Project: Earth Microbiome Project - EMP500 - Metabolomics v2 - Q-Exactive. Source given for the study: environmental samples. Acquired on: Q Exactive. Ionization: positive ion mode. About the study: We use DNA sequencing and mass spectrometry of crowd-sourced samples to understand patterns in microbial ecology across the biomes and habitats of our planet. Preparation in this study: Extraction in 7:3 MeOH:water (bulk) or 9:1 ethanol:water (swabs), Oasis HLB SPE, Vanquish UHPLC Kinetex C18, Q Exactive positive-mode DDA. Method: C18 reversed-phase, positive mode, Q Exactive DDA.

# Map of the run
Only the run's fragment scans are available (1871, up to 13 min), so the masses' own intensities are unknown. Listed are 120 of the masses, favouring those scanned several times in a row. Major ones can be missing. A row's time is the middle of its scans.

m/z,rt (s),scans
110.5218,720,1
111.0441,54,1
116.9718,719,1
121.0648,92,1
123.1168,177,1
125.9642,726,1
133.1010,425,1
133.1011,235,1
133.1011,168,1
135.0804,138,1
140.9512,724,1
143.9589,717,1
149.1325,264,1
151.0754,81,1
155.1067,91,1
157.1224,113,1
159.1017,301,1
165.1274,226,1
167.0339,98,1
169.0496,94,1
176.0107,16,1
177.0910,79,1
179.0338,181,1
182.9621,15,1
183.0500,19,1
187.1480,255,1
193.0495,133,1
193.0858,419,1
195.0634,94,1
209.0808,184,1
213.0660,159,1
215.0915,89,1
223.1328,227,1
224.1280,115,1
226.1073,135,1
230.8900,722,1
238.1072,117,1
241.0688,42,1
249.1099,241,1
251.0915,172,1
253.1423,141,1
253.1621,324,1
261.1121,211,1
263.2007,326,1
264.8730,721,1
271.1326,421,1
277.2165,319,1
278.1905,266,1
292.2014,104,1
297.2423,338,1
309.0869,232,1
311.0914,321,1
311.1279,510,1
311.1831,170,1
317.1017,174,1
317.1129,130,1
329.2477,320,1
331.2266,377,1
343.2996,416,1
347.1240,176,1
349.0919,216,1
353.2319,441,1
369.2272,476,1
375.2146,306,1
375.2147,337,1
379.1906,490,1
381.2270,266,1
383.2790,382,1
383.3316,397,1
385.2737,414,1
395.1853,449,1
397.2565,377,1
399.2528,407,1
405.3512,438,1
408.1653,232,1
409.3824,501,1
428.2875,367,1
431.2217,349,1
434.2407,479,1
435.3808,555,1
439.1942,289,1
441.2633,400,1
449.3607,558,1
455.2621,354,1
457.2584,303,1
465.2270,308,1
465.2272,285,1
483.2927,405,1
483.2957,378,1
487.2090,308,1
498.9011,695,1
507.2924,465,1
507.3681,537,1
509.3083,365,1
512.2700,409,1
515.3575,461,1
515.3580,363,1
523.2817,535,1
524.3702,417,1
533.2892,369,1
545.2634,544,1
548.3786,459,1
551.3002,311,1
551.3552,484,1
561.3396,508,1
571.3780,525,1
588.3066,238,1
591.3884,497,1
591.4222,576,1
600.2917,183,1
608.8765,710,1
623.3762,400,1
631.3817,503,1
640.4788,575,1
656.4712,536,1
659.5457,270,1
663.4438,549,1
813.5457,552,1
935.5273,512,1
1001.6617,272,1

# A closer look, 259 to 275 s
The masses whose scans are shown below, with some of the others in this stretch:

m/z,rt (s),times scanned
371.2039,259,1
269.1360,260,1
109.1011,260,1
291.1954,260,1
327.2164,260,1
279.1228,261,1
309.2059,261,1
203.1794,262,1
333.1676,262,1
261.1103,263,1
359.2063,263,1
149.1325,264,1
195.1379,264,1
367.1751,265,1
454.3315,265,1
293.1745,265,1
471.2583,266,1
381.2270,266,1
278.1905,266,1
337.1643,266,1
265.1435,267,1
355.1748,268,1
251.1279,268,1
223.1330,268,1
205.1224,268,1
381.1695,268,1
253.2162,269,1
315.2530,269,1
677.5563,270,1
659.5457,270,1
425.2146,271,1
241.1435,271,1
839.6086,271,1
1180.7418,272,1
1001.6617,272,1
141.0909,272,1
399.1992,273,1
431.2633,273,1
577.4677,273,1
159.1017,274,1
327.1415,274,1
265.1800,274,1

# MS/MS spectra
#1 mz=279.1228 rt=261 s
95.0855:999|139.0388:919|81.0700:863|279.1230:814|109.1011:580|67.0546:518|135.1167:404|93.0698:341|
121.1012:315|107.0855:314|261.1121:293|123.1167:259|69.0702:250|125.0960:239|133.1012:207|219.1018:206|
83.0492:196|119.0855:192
The ion is C15H19O5+.

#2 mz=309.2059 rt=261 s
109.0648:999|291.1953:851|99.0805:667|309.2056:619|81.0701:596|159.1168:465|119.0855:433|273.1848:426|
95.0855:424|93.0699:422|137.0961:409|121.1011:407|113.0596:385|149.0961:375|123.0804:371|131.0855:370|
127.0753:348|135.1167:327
The ion is C18H29O4+.

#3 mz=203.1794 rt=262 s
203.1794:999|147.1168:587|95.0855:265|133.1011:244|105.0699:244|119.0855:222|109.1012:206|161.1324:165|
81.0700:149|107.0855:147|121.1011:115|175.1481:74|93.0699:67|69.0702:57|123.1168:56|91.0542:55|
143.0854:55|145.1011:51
The ion is C15H23+.

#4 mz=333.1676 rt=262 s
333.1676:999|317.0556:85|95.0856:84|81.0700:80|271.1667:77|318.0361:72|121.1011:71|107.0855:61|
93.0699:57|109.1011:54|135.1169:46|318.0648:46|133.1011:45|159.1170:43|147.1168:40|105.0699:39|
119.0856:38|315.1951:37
Best ion formula, uncertain: C17H26NaO5+. This ion alone may not settle the call.

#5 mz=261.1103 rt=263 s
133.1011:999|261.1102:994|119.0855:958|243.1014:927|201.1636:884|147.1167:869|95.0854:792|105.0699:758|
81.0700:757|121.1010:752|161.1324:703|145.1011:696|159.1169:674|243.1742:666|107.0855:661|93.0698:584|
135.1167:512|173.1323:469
Best ion formula, uncertain: C13H18NaO4+. This scan alone may not settle the call.

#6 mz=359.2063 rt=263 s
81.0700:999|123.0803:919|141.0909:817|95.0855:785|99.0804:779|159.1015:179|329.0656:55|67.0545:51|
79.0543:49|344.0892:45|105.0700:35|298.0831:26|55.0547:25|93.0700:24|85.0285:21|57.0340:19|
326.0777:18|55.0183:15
The ion is C18H31O7+.

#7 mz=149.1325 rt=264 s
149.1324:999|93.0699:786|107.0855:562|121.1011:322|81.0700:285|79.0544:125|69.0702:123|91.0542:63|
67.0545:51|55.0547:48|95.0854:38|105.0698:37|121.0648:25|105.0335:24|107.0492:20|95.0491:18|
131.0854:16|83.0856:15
The ion is C11H17+.

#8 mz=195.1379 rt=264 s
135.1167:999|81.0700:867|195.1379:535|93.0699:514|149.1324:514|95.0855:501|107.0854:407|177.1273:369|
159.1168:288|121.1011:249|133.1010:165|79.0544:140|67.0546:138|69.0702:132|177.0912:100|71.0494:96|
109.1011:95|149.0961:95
The ion is C12H19O2+.

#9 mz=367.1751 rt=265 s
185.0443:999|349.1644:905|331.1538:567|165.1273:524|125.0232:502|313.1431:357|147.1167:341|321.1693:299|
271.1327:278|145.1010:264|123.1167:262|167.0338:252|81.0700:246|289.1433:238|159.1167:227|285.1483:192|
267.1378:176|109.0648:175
The ion is C19H27O7+.

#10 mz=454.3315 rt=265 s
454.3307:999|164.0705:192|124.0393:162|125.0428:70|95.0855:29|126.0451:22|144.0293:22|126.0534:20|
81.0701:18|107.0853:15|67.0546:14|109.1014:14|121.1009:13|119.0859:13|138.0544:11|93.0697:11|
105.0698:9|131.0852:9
Best ion formula, uncertain: C29H44NO3+.

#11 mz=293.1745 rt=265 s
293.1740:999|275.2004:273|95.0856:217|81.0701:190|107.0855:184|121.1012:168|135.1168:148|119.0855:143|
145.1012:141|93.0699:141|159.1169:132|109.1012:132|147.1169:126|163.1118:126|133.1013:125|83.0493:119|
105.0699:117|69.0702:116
Neutral losses: C6H10O4 to 147.1169. The ion is C17H25O4+. This scan alone may not settle the call.

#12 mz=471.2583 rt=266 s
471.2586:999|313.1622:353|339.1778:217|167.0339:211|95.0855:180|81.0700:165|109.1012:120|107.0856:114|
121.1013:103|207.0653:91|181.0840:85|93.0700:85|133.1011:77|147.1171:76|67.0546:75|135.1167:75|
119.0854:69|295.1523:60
Fragments with one fitting formula: 109.1012 C8H13+, 107.0856 C8H11+, 95.0855 C7H11+, 93.0700 C7H9+, 81.0700 C6H9+. Formula: undetermined. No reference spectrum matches.

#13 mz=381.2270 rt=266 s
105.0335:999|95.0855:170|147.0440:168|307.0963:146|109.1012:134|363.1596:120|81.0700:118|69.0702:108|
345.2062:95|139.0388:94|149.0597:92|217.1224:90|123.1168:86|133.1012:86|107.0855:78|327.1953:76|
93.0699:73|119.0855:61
Best ion formula, uncertain: C21H33O6+.

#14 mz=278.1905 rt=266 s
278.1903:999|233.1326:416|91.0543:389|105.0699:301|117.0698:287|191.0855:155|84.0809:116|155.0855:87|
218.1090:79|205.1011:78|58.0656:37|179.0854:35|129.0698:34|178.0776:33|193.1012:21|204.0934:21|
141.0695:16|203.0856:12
C20H23N, seen as [M+H]+. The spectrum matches Amitriptyline, CN(C)CCC=C1c2ccccc2CCc2ccccc21 (MSI level 2).

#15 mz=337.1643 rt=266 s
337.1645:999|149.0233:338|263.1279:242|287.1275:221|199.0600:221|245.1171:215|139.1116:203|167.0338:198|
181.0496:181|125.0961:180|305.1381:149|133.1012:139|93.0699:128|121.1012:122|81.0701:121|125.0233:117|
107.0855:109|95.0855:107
The ion is C18H25O6+.

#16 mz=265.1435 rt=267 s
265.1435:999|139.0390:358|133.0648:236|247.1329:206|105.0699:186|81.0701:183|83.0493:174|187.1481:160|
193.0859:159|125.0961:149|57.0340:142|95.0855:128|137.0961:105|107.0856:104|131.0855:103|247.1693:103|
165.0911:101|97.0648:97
The ion is C15H21O4+.

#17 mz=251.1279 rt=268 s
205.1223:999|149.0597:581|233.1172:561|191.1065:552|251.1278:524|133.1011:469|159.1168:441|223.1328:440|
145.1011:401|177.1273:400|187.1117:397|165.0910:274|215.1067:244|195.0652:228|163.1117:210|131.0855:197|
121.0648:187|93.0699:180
Level 3: related to the [M+H]+ ion of Terrecyclic Acid, C=C1C(=O)CC2C3CCC(C(=O)O)C12CC3(C)C, with +O -CH2 (+1.9793 Da). Likely C14H18O4, observed as [M+H]+. Treat the relationship as a lead only.

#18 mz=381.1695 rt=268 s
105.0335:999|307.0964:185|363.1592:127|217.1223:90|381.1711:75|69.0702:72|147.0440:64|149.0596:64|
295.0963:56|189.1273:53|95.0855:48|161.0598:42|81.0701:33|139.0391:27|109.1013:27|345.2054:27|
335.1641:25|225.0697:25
The ion is C23H25O5+.

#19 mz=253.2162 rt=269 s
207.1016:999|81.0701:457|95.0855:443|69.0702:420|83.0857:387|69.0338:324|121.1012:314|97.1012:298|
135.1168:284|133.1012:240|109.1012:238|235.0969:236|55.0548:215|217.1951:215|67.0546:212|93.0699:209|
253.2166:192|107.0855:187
Neutral losses: 2 H2O to 217.1951. The ion is C16H29O2+.

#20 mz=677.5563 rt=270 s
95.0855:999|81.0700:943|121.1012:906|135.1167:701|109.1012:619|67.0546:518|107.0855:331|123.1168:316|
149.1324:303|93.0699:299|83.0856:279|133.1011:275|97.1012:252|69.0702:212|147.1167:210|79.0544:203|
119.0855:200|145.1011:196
Fragments with one fitting formula: 135.1167 C10H15+, 109.1012 C8H13+, 95.0855 C7H11+, 81.0700 C6H9+, 67.0546 C5H7+. Candidate ion formulas, none certain: C38H77O9+ 0.87. Top candidate: [M+H]+ of C38H76O9. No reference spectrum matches.

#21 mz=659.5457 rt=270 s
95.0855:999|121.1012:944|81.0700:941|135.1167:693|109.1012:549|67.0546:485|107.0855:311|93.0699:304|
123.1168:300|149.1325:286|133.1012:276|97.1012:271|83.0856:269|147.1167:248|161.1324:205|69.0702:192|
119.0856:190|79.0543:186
Fragments with one fitting formula: 135.1167 C10H15+, 109.1012 C8H13+, 95.0855 C7H11+, 81.0700 C6H9+, 67.0546 C5H7+. Candidate ion formulas, none certain: C38H75O8+ 0.90. Top candidate: [M+H]+ of C38H74O8. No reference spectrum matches.

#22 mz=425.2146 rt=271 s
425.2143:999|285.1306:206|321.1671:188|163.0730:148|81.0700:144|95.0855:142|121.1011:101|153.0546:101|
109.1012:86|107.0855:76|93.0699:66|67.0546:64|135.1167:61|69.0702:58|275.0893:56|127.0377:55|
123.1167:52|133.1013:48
Best ion formula, uncertain: C20H34NaO8+.

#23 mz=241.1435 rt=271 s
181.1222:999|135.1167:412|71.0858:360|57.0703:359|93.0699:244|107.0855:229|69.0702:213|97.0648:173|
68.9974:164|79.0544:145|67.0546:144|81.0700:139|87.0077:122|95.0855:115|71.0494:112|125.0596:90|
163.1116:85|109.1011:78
Likely formula C13H20O4 ([M+H]+, ion C13H21O4+).
Candidates for C13H20O4 [M+H]+, with the chance of each:
0.08 [(2R)-2-heptyl-5-oxo-2H-furan-3-yl] acetate, CCCCCCCC1OC(=O)C=C1OC(C)=O
0.05 (6-hexyl-5-oxo-2H-pyran-2-yl) acetate, CCCCCCC1OC(OC(C)=O)C=CC1=O
0.87 something else

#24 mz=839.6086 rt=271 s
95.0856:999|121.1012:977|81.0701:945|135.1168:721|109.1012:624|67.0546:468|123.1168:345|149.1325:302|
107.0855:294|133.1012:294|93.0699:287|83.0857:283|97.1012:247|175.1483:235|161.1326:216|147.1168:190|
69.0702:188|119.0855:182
Fragments with one fitting formula: 135.1168 C10H15+, 109.1012 C8H13+, 95.0856 C7H11+, 81.0701 C6H9+, 67.0546 C5H7+. Formula: undetermined. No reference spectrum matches.

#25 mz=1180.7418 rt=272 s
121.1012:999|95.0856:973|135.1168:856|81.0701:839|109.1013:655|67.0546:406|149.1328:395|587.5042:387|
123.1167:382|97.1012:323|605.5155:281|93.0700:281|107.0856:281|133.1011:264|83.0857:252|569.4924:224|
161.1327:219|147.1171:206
Fragments with one fitting formula: 135.1168 C10H15+, 109.1013 C8H13+, 95.0856 C7H11+, 81.0701 C6H9+, 67.0546 C5H7+. Formula: undetermined. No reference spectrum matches.

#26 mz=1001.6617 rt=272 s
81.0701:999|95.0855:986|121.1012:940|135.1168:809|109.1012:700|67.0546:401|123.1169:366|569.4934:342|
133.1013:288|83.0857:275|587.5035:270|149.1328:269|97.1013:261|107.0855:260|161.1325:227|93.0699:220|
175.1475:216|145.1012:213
Fragments with one fitting formula: 135.1168 C10H15+, 109.1012 C8H13+, 95.0855 C7H11+, 81.0701 C6H9+, 67.0546 C5H7+. Formula: undetermined. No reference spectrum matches.

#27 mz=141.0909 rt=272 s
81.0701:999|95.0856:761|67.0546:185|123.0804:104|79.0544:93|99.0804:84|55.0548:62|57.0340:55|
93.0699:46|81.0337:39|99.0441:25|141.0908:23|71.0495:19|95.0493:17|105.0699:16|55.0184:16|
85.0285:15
The ion is C8H13O2+.

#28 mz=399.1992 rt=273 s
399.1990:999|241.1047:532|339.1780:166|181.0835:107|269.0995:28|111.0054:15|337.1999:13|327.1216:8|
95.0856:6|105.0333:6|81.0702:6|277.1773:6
Likely formula C18H32O8 ([M+Na]+, ion C18H32NaO8+).

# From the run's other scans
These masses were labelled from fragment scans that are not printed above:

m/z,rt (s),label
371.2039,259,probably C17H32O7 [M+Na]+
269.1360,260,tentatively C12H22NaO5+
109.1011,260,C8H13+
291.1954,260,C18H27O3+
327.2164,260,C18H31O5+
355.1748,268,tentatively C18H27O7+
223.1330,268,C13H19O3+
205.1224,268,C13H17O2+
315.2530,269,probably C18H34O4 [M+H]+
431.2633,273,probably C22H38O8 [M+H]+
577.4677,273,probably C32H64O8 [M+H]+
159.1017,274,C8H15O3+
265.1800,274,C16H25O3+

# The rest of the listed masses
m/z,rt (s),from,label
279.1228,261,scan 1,C15H19O5+
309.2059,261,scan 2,C18H29O4+
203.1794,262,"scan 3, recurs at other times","C15H23+ (perhaps background, or a peak's tail)"
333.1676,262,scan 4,tentatively C17H26NaO5+
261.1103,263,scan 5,tentatively C13H18NaO4+
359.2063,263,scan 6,C18H31O7+
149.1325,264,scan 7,C11H17+
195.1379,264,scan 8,C12H19O2+
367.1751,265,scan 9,C19H27O7+
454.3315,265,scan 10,tentatively C29H44NO3+
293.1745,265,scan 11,probably C17H25O4+
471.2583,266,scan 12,unlabelled
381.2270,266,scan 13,tentatively C21H33O6+
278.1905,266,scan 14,"putatively Amitriptyline, C20H23N [M+H]+"
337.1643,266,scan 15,C18H25O6+
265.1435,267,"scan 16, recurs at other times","C15H21O4+ (perhaps background, or a peak's tail)"
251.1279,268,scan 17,probably C14H18O4 [M+H]+
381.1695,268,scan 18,C23H25O5+
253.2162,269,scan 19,C16H29O2+
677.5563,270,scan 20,unlabelled
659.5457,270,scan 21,unlabelled
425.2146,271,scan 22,tentatively C20H34NaO8+
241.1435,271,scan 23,probably C13H20O4 [M+H]+
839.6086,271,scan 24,unlabelled
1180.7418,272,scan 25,unlabelled
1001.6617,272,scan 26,unlabelled
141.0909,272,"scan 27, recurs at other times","C8H13O2+ (perhaps background, or a peak's tail)"
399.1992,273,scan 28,probably C18H32O8 [M+Na]+
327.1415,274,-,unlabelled